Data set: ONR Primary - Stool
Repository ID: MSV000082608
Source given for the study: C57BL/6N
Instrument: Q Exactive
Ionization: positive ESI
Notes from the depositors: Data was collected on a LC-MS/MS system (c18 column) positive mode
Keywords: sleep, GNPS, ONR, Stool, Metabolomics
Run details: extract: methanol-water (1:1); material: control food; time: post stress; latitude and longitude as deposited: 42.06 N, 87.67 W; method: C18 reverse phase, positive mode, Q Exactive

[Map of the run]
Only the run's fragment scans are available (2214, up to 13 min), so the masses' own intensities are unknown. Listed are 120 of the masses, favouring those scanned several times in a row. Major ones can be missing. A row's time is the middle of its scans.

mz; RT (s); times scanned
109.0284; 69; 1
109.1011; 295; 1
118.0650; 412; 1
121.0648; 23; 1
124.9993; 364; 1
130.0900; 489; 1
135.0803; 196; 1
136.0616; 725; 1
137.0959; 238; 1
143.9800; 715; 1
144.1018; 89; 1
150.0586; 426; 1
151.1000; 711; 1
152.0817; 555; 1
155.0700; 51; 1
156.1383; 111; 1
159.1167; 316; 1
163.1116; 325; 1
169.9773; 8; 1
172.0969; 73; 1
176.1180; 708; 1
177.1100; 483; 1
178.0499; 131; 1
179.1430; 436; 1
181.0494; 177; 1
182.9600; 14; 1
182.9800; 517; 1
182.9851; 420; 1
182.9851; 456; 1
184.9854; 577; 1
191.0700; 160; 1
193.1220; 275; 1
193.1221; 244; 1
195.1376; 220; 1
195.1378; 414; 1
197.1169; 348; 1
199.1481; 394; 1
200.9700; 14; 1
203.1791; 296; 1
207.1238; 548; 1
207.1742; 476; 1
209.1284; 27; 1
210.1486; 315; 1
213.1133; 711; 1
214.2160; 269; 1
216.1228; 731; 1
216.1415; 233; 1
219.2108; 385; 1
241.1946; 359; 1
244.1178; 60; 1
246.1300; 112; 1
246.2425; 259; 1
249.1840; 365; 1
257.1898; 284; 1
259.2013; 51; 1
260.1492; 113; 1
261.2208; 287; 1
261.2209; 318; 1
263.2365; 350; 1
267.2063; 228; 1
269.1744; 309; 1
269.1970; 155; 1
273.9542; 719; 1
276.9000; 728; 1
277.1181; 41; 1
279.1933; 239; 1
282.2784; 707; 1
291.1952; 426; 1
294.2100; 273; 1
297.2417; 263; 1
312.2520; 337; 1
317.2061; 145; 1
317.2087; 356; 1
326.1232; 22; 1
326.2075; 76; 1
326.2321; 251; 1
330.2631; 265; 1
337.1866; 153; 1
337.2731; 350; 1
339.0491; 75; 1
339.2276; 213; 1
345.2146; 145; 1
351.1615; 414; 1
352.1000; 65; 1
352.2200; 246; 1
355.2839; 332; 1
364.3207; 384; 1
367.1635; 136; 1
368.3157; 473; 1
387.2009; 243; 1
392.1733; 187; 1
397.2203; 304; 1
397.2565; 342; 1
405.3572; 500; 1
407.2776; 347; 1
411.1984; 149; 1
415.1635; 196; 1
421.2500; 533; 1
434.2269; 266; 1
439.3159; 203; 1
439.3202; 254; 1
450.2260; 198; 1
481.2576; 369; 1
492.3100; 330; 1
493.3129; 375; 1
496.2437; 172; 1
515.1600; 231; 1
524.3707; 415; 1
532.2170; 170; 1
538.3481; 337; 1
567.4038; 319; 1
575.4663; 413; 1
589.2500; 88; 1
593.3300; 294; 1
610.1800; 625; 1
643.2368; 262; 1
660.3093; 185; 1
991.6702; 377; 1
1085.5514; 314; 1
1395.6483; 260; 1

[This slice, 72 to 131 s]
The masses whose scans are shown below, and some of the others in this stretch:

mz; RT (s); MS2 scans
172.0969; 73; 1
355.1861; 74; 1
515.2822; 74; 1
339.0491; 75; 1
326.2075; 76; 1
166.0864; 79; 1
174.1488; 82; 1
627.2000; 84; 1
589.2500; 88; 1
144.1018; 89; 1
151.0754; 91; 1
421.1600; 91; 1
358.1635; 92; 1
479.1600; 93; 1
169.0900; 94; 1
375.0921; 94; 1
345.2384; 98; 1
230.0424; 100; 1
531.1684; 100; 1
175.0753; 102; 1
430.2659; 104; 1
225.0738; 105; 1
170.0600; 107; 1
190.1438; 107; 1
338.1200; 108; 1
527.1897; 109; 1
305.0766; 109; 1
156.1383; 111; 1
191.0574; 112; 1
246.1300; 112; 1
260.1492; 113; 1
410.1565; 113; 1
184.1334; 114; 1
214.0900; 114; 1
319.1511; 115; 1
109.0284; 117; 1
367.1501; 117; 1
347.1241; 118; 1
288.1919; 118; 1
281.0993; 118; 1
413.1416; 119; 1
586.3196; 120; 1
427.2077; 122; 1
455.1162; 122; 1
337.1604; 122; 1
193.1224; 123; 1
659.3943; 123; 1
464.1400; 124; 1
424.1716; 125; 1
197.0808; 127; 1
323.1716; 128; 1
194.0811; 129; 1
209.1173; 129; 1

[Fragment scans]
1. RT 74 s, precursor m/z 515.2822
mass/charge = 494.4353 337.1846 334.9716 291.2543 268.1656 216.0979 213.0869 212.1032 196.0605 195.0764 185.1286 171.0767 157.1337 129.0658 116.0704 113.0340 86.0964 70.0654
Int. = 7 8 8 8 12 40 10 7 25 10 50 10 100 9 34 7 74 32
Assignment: Ion C22H39N6O8+, likely [M+H]+ of C22H38N6O8; structure open. Confidence 0.89. Likely class: Polypeptides.
Peaks: 70.0654 = C4H8N+ | 86.0964 = C5H12N+ | 113.0340 = C4H5N2O2+ | 116.0704 = C5H10NO2+ | 129.0658 = C5H9N2O2+ | 157.1337 = C8H17N2O+ | 171.0767 = C7H11N2O3+ | 185.1286 = C9H17N2O2+ | 195.0764 = C9H11N2O3+ | 196.0605 = C9H10NO4+ | 212.1032 = C9H14N3O3+ | 213.0869 = C9H13N2O4+ | 216.0979 = C8H14N3O4+ | 268.1656 = C13H22N3O3+ | 291.2543 = C17H31N4+ | 337.1846 = C15H29O8+ loss of C7H10N6
Ranked candidates for C22H38N6O8 [M+H]+: CC(C)CC(NC(=O)C(C)N)C(=O)NC(C(=O)NC(CC(N)=O)C(=O)N1CCCC1C(=O)O)C(C)O (in silico): 0.17 | something else: 0.83

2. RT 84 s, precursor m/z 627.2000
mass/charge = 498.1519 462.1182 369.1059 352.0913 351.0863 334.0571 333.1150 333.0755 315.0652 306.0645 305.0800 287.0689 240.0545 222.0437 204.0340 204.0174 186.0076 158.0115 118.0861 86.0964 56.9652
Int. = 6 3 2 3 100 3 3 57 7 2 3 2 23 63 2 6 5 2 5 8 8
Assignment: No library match. No formula scored well. Small ions: 118.0861 C5H12NO2+, 86.0964 C5H12N+.

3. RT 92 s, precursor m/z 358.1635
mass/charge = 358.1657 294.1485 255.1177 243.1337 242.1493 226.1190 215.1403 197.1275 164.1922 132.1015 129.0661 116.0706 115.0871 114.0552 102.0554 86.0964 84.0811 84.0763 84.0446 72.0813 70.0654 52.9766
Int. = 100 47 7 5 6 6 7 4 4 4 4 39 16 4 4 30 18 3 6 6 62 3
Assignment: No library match. No formula scored well. Losses from the precursor: CH2O2 + H2O to 294.1485. Small ions: 129.0661 C5H9N2O2+, 116.0706 C5H10NO2+, 115.0871 C5H11N2O+, 114.0552 C5H8NO2+, 102.0554 C4H8NO2+, 86.0964 C5H12N+, 84.0811 C5H10N+, 84.0446 C4H6NO+, 72.0813 C4H10N+, 70.0654 C4H8N+. Possible markers: 86.0964 (leucine or isoleucine immonium), 84.0811 (lysine or pipecolate immonium), 70.0654 (proline immonium).

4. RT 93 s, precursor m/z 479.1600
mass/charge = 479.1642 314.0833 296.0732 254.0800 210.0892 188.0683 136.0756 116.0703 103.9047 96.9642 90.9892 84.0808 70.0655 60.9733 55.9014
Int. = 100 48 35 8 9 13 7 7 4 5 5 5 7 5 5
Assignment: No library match. Ranked ion formulas (unconfirmed): C24H26F3N2O3S+ 0.17. Small ions: 136.0756 C8H10NO+, 116.0703 C5H10NO2+, 84.0808 C5H10N+, 70.0655 C4H8N+.

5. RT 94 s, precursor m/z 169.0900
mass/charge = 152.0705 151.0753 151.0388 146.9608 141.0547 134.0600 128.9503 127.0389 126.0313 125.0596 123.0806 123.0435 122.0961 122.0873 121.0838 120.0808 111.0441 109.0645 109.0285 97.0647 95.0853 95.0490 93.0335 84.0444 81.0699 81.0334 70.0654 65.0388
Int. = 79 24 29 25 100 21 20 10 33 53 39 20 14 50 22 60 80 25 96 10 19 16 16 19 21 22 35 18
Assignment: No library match. No formula scored well. Small ions: 122.0961 C8H12N+, 95.0853 C7H11+.

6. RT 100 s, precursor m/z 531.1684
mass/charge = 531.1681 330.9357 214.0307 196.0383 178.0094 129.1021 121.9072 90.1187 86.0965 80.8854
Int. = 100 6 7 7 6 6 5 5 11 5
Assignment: Ion C22H28N4NaO10+, likely [M+Na]+ of C22H28N4O10; structure open. Another ion of the same compound would help confirm this. Confidence 0.88.
Peaks: 86.0965 = C5H12N+ | 129.1021 = C6H13N2O+ | 178.0094 = C3H4N3O6+ | 214.0307 = C3H8N3O8+ | 531.1681 = precursor

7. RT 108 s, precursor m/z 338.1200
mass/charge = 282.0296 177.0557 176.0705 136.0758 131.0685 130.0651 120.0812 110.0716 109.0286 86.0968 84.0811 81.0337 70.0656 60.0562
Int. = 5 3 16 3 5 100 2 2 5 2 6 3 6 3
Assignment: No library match. Ranked ion formulas (unconfirmed): C12H24N3O4S2+ 0.13. Small ions: 130.0651 C9H8N+, 109.0286 C6H5O2+, 84.0811 C5H10N+, 70.0656 C4H8N+. Possible markers: 130.0651 (indole methylene).

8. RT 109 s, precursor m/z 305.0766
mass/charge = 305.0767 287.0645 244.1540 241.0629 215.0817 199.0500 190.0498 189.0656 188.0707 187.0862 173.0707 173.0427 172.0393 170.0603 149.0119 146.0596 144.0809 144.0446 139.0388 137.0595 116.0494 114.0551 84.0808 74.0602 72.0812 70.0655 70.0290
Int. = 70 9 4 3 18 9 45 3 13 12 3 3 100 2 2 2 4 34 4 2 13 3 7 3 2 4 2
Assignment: Ion C14H13N2O6+, likely [M+H]+ of C14H12N2O6; structure open. Confidence 0.98. Likely class: Carboxylic acids and derivatives.
Peaks: 116.0494 = C8H6N+ loss of C6H7NO6 | 144.0446 = C9H6NO+ loss of C5H7NO5 | 172.0393 = C10H6NO2+ loss of C4H7NO4 | 187.0862 = C11H11N2O+ loss of C3H2O5 | 188.0707 = C11H10NO2+ loss of C3H3NO4 | 190.0498 = C10H8NO3+ loss of C4H5NO3 | 199.0500 = C11H7N2O2+ loss of C3H6O4 | 215.0817 = C12H11N2O2+ loss of C2H2O4 | 305.0767 = precursor
Ranked candidates for C14H12N2O6 [M+H]+: 2-(2-oxo-1,2-dihydroquinoline-4-carboxamido)succinic acid, O=C(O)CC(NC(=O)c1cc(O)nc2ccccc12)C(=O)O: 0.14 | something else: 0.86

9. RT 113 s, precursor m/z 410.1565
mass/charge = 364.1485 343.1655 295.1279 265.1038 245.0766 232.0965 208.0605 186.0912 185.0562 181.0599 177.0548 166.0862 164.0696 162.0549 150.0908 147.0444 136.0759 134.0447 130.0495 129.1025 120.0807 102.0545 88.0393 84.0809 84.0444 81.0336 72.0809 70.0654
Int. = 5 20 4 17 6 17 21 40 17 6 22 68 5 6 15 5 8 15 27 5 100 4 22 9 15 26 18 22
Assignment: Ion C18H24N3O8+, likely [M+H]+ of C18H23N3O8; structure open. Confidence 0.93.
Peaks: 70.0654 = C4H8N+ | 72.0809 = C4H10N+ | 81.0336 = C5H5O+ | 84.0444 = C4H6NO+ | 84.0809 = C5H10N+ | 88.0393 = C3H6NO2+ | 102.0545 = C4H8NO2+ | 120.0807 = C8H10N+ | 129.1025 = C6H13N2O+ | 130.0495 = C5H8NO3+ | 134.0447 = C4H8NO4+ | 136.0759 = C8H10NO+ | 147.0444 = C9H7O2+ | 150.0908 = C9H12NO+ | 162.0549 = C9H8NO2+ | 164.0696 = C9H10NO2+ | 166.0862 = C9H12NO2+ | 177.0548 = C10H9O3+ | 181.0599 = C8H9N2O3+ | 185.0562 = C7H9N2O4+ | 186.0912 = C12H12NO+ | 208.0605 = C10H10NO4+ | 232.0965 = C13H14NO3+ loss of C5H10N2O5 | 245.0766 = C9H13N2O6+ loss of C9H11NO2 | 265.1038 = C9H17N2O7+ loss of C9H7NO | 295.1279 = C14H19N2O5+ loss of C4H5NO3 | 364.1485 = C17H22N3O6+ loss of CH2O2
Ranked candidates for C18H23N3O8 [M+H]+: NC(CC(=O)O)C(=O)NC(CCC(=O)NC(Cc1ccccc1)C(=O)O)C(=O)O (in silico): 0.11 | something else: 0.89

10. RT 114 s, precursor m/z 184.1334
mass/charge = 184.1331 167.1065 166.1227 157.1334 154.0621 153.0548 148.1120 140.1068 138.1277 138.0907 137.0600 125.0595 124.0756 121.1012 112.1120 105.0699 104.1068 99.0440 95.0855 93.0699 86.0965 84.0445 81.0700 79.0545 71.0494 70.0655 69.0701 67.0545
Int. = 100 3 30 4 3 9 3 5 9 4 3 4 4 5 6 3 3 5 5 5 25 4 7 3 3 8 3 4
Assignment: Composition C10H18NO2+; not identified further. Confidence 0.99.
Peaks: 67.0545 = C5H7+ loss of C5H11NO2 | 69.0701 = C5H9+ loss of C5H9NO2 | 70.0655 = C4H8N+ loss of C6H10O2 | 71.0494 = C4H7O+ loss of C6H11NO | 79.0545 = C6H7+ loss of C4H11NO2 | 81.0700 = C6H9+ loss of C4H9NO2 | 84.0445 = C4H6NO+ loss of C6H12O | 86.0965 = C5H12N+ loss of C5H6O2 | 93.0699 = C7H9+ loss of C3H9NO2 | 95.0855 = C7H11+ loss of C3H7NO2 | 99.0440 = C5H7O2+ loss of C5H11N | 104.1068 = C5H14NO+ loss of C5H4O | 105.0699 = C8H9+ | 112.1120 = C7H14N+ loss of C3H4O2 | 121.1012 = C9H13+ loss of CH5NO2 | 124.0756 = C7H10NO+ loss of C3H8O | 125.0595 = C7H9O2+ loss of C3H9N | 138.0907 = C8H12NO+ loss of C2H6O | 138.1277 = C9H16N+ loss of CH2O2 | 140.1068 = C8H14NO+ loss of C2H4O | 148.1120 = C10H14N+ loss of 2 H2O | 166.1227 = C10H16NO+ loss of H2O | 167.1065 = C10H15O2+ loss of NH3 | 184.1331 = precursor

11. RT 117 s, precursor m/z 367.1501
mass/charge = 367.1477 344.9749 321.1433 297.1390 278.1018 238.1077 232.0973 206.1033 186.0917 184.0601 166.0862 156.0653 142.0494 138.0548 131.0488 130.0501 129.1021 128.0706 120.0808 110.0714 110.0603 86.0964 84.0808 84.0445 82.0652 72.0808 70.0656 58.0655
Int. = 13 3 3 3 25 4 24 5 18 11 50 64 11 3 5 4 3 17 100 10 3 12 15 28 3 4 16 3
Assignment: Ion C17H23N2O7+, likely [M+H]+ of C17H22N2O7; structure open. Confidence 0.95. Likely class: Carboxylic acids and derivatives.
Peaks: 70.0656 = C4H8N+ | 72.0808 = C4H10N+ | 84.0445 = C4H6NO+ | 84.0808 = C5H10N+ | 86.0964 = C5H12N+ | 120.0808 = C8H10N+ | 128.0706 = C6H10NO2+ | 130.0501 = C5H8NO3+ | 131.0488 = C9H7O+ | 142.0494 = C6H8NO3+ | 156.0653 = C7H10NO3+ | 166.0862 = C9H12NO2+ | 184.0601 = C8H10NO4+ loss of C9H13NO3 | 186.0917 = C12H12NO+ loss of C5H11NO6 | 232.0973 = C13H14NO3+ loss of C4H9NO4 | 278.1018 = C14H16NO5+ loss of C3H7NO2 | 367.1477 = precursor
Ranked candidates for C17H22N2O7 [M+H]+: CC(NC(CCC(=O)NC(Cc1ccccc1)C(=O)O)C(=O)O)C(=O)O (in silico): 0.17 | something else: 0.83

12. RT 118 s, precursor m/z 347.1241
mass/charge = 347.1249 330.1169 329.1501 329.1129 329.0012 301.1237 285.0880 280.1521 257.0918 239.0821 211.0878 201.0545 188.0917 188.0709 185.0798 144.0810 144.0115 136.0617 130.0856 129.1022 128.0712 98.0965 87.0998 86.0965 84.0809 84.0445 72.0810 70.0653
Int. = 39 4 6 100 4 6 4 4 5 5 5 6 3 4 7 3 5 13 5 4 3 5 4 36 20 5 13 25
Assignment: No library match. No formula scored well. Losses from the precursor: H2O to 329.1129. Small ions: 136.0617 C5H6N5+, 98.0965 C6H12N+, 86.0965 C5H12N+, 84.0809 C5H10N+, 84.0445 C4H6NO+, 72.0810 C4H10N+, 70.0653 C4H8N+. Possible markers: 86.0965 (leucine or isoleucine immonium), 84.0809 (lysine or pipecolate immonium), 70.0653 (proline immonium).

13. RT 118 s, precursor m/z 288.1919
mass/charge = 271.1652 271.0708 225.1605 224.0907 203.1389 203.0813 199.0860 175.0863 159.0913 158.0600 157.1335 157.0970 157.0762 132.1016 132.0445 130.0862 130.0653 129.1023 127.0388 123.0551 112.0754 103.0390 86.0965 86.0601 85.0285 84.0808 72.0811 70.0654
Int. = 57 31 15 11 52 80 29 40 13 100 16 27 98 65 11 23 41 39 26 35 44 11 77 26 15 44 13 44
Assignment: Tentative composition C13H26N3O4+. Confidence 0.55.
Peaks: 70.0654 = C4H8N+ | 72.0811 = C4H10N+ | 84.0808 = C5H10N+ | 85.0285 = C4H5O2+ | 86.0601 = C4H8NO+ | 86.0965 = C5H12N+ | 103.0390 = C4H7O3+ loss of C9H19N3O | 112.0754 = C6H10NO+ loss of C7H16N2O3 | 123.0551 = C6H7N2O+ | 127.0388 = C6H7O3+ loss of C7H19N3O | 129.1023 = C6H13N2O+ loss of C7H13NO3 | 130.0653 = C9H8N+ | 130.0862 = C6H12NO2+ loss of C7H14N2O2 | 132.0445 = C8H6NO+ | 132.1016 = C6H14NO2+ loss of C7H12N2O2 | 157.0762 = C10H9N2+ | 157.0970 = C7H13N2O2+ loss of C6H13NO2 | 157.1335 = C8H17N2O+ loss of C5H9NO3 | 158.0600 = C10H8NO+ | 159.0913 = C10H11N2+ | 175.0863 = C10H11N2O+ | 203.1389 = C9H19N2O3+ loss of C4H7NO | 225.1605 = C12H21N2O2+ loss of CH5NO2 | 271.1652 = C13H23N2O4+ loss of NH3
Ranked candidates for C13H25N3O4 [M+H]+: Gly-Val-Leu, CC(C)CC(NC(=O)C(NC(=O)CN)C(C)C)C(=O)O: 0.06 | Gly-Val-Ile, CCC(C)C(NC(=O)C(NC(=O)CN)C(C)C)C(=O)O: 0.05 | something else: 0.89

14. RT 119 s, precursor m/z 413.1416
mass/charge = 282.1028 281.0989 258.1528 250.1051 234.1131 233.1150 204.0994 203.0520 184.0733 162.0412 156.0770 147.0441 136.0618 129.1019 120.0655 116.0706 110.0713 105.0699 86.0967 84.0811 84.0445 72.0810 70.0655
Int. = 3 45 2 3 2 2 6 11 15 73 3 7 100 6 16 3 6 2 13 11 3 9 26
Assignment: Level 3: C15H20N6O8 | [M+H]+ | N6-Threonylcarbamoyladenosine or isomer | CC(O)C(NC(=O)Nc1ncnc2c1ncn2C1OC(CO)C(O)C1O)C(=O)O. Belongs to Purine nucleosides.
Peaks: 120.0655 = C4H10NO3+ | 136.0618 = C5H6N5+ | 162.0412 = C6H4N5O+ | 281.0989 = C10H13N6O4+ loss of C5H8O4

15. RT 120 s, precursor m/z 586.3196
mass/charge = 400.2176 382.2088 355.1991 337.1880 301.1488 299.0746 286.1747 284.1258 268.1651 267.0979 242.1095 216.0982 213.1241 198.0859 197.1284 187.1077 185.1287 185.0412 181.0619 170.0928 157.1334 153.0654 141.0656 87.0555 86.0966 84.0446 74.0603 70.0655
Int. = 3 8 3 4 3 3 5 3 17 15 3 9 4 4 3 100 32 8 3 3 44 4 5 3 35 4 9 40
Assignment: Ion C25H44N7O9+, likely [M+H]+ of C25H43N7O9; structure open. Confidence 0.91. Likely class: Polypeptides.
Peaks: 70.0655 = C4H8N+ | 74.0603 = C3H8NO+ | 86.0966 = C5H12N+ | 141.0656 = C6H9N2O2+ | 157.1334 = C8H17N2O+ | 185.1287 = C9H17N2O2+ | 187.1077 = C8H15N2O3+ | 268.1651 = C13H22N3O3+

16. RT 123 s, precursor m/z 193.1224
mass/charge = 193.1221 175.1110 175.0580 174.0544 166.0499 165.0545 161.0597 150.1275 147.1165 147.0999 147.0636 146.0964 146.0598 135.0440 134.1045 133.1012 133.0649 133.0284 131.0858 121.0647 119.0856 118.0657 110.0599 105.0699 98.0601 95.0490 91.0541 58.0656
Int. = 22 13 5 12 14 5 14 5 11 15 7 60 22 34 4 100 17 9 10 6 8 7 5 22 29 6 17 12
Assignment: Composition C12H17O2+; not identified further. This scan alone may not settle the call. Confidence 0.98.
Peaks: 91.0541 = C7H7+ loss of C5H10O2 | 95.0490 = C6H7O+ loss of C6H10O | 105.0699 = C8H9+ loss of C4H8O2 | 119.0856 = C9H11+ loss of C3H6O2 | 121.0647 = C8H9O+ loss of C4H8O | 131.0858 = C10H11+ loss of C2H6O2 | 133.0649 = C9H9O+ loss of C3H8O | 133.1012 = C10H13+ loss of C2H4O2 | 135.0440 = C8H7O2+ loss of C4H10 | 147.1165 = C11H15+ loss of CH2O2 | 175.1110 = C12H15O+ loss of H2O | 193.1221 = precursor
Ranked candidates for C12H16O2 [M+H]+: CC(=O)OC1CC2CC1C1CC=CC21: 0.19 | C=C(C)C1C=CC2(C)OC(=O)CC2C1: 0.05 | something else: 0.76

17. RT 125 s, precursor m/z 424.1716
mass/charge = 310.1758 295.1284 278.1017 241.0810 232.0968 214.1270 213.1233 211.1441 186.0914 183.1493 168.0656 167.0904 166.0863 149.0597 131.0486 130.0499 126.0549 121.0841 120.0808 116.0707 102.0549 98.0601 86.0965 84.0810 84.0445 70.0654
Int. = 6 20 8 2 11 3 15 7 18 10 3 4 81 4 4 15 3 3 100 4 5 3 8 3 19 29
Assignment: Ion C19H26N3O8+, likely [M+H]+ of C19H25N3O8; structure open. Confidence 0.96. Likely class: Carboxylic acids and derivatives.
Peaks: 70.0654 = C4H8N+ | 84.0445 = C4H6NO+ | 86.0965 = C5H12N+ | 102.0549 = C4H8NO2+ | 120.0808 = C8H10N+ | 130.0499 = C5H8NO3+ | 166.0863 = C9H12NO2+ | 183.1493 = C10H19N2O+ | 186.0914 = C12H12NO+ | 211.1441 = C11H19N2O2+ | 213.1233 = C10H17N2O3+ | 232.0968 = C13H14NO3+ loss of C6H12N2O5 | 278.1017 = C14H16NO5+ loss of C5H10N2O3 | 295.1284 = C14H19N2O5+ loss of C5H7NO3 | 310.1758 = C15H24N3O4+ loss of C4H2O4
Ranked candidates for C19H25N3O8 [M+H]+: NC(CCC(=O)NC(CCC(=O)NC(Cc1ccccc1)C(=O)O)C(=O)O)C(=O)O (in silico): 0.17 | NC(CCC(=O)NC(CCC(=O)O)C(=O)NC(Cc1ccccc1)C(=O)O)C(=O)O (in silico): 0.03 | something else: 0.80

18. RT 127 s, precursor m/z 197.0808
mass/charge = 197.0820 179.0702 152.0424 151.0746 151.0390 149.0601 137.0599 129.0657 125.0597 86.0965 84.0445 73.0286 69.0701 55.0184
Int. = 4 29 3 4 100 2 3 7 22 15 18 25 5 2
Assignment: Formula only (level 4): C10H12O4, [M+H]+.
Peaks: 69.0701 = C5H9+ loss of C5H4O4 | 73.0286 = C3H5O2+ loss of C7H8O2 | 125.0597 = C7H9O2+ loss of C3H4O2 | 151.0390 = C8H7O3+ loss of C2H6O | 179.0702 = C10H11O3+ loss of H2O | 197.0820 = precursor

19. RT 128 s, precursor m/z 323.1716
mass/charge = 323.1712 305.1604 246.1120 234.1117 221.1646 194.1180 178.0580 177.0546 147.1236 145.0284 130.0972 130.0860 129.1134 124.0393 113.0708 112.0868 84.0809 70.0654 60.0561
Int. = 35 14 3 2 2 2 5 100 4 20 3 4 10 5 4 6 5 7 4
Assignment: Ion C15H23N4O4+, likely [M+H]+ of C15H22N4O4; structure open. Confidence 0.92. Likely class: Cinnamic acids and derivatives.
Peaks: 70.0654 = C4H8N+ | 84.0809 = C5H10N+ | 112.0868 = C5H10N3+ | 124.0393 = C6H6NO2+ loss of C9H17N3O2 | 129.1134 = C5H13N4+ loss of C10H10O4 | 130.0860 = C6H12NO2+ loss of C9H11N3O2 | 145.0284 = C9H5O2+ loss of C6H18N4O2 | 147.1236 = C5H15N4O+ loss of C10H8O3 | 177.0546 = C10H9O3+ loss of C5H14N4O | 305.1604 = C15H21N4O3+ loss of H2O | 323.1712 = precursor

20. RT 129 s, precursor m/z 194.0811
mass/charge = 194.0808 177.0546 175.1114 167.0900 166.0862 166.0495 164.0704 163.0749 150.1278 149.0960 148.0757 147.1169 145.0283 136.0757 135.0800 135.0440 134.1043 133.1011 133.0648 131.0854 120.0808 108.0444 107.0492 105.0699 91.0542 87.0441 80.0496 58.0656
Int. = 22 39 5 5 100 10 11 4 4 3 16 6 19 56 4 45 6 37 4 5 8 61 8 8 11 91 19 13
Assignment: Composition C10H12NO3+; not identified further. Confidence 0.99.
Peaks: 58.0656 = C3H8N+ loss of C7H4O3 | 80.0496 = C5H6N+ loss of C5H6O3 | 87.0441 = C4H7O2+ loss of C6H5NO | 91.0542 = C7H7+ loss of C3H5NO3 | 105.0699 = C8H9+ loss of C2H3NO3 | 107.0492 = C7H7O+ loss of C3H5NO2 | 108.0444 = C6H6NO+ loss of C4H6O2 | 120.0808 = C8H10N+ loss of C2H2O3 | 135.0440 = C8H7O2+ loss of C2H5NO | 136.0757 = C8H10NO+ loss of C2H2O2 | 145.0283 = C9H5O2+ | 148.0757 = C9H10NO+ loss of CH2O2 | 164.0704 = C9H10NO2+ loss of CH2O | 166.0495 = C8H8NO3+ loss of C2H4 | 166.0862 = C9H12NO2+ loss of CO | 177.0546 = C10H9O3+ loss of NH3 | 194.0808 = precursor
Ranked candidates: 4-[2-formyl-5-(hydroxymethyl)pyrrol-1-yl]butanoic acid, O=Cc1ccc(CO)n1CCCC(=O)O as [M+H-H2O]+: 0.49 | CCC1C(=O)OCc2ccc(C=O)n21 as [M+H]+: 0.09 | something else: 0.42

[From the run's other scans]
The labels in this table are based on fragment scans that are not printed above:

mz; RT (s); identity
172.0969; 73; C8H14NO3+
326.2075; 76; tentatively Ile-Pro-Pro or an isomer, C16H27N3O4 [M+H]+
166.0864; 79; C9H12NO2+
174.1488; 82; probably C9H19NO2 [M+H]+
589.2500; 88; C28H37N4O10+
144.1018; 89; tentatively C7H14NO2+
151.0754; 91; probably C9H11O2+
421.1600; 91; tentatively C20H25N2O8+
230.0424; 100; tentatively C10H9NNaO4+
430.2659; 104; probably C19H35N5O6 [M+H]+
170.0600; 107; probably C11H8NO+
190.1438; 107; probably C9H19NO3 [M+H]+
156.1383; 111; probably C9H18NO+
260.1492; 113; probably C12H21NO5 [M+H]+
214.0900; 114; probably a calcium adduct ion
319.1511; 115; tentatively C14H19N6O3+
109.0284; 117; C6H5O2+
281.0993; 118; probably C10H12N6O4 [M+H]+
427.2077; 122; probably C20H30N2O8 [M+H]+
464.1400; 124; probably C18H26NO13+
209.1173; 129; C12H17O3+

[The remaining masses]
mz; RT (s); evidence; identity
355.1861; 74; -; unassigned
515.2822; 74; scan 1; probably C22H38N6O8 [M+H]+
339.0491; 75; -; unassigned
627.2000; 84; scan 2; unassigned
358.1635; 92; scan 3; unassigned
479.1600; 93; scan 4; unassigned
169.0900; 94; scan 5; unassigned
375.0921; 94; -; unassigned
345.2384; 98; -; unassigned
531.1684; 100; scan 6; probably C22H28N4O10 [M+Na]+
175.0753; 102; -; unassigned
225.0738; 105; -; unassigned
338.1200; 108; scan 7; unassigned
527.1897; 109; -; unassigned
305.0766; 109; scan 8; probably C14H12N2O6 [M+H]+
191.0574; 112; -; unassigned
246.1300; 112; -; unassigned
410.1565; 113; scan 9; probably C18H23N3O8 [M+H]+
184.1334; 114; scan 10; C10H18NO2+
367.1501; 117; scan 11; probably C17H22N2O7 [M+H]+
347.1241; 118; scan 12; unassigned
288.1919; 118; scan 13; tentatively C13H26N3O4+
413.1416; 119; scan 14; tentatively N6-Threonylcarbamoyladenosine or an isomer, C15H20N6O8 [M+H]+
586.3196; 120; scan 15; probably C25H43N7O9 [M+H]+
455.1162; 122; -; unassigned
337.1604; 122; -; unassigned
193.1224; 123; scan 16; probably C12H17O2+
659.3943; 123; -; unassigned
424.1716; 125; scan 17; probably C19H25N3O8 [M+H]+
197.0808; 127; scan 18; probably C10H12O4 [M+H]+
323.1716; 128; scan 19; probably C15H22N4O4 [M+H]+
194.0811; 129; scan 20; C10H12NO3+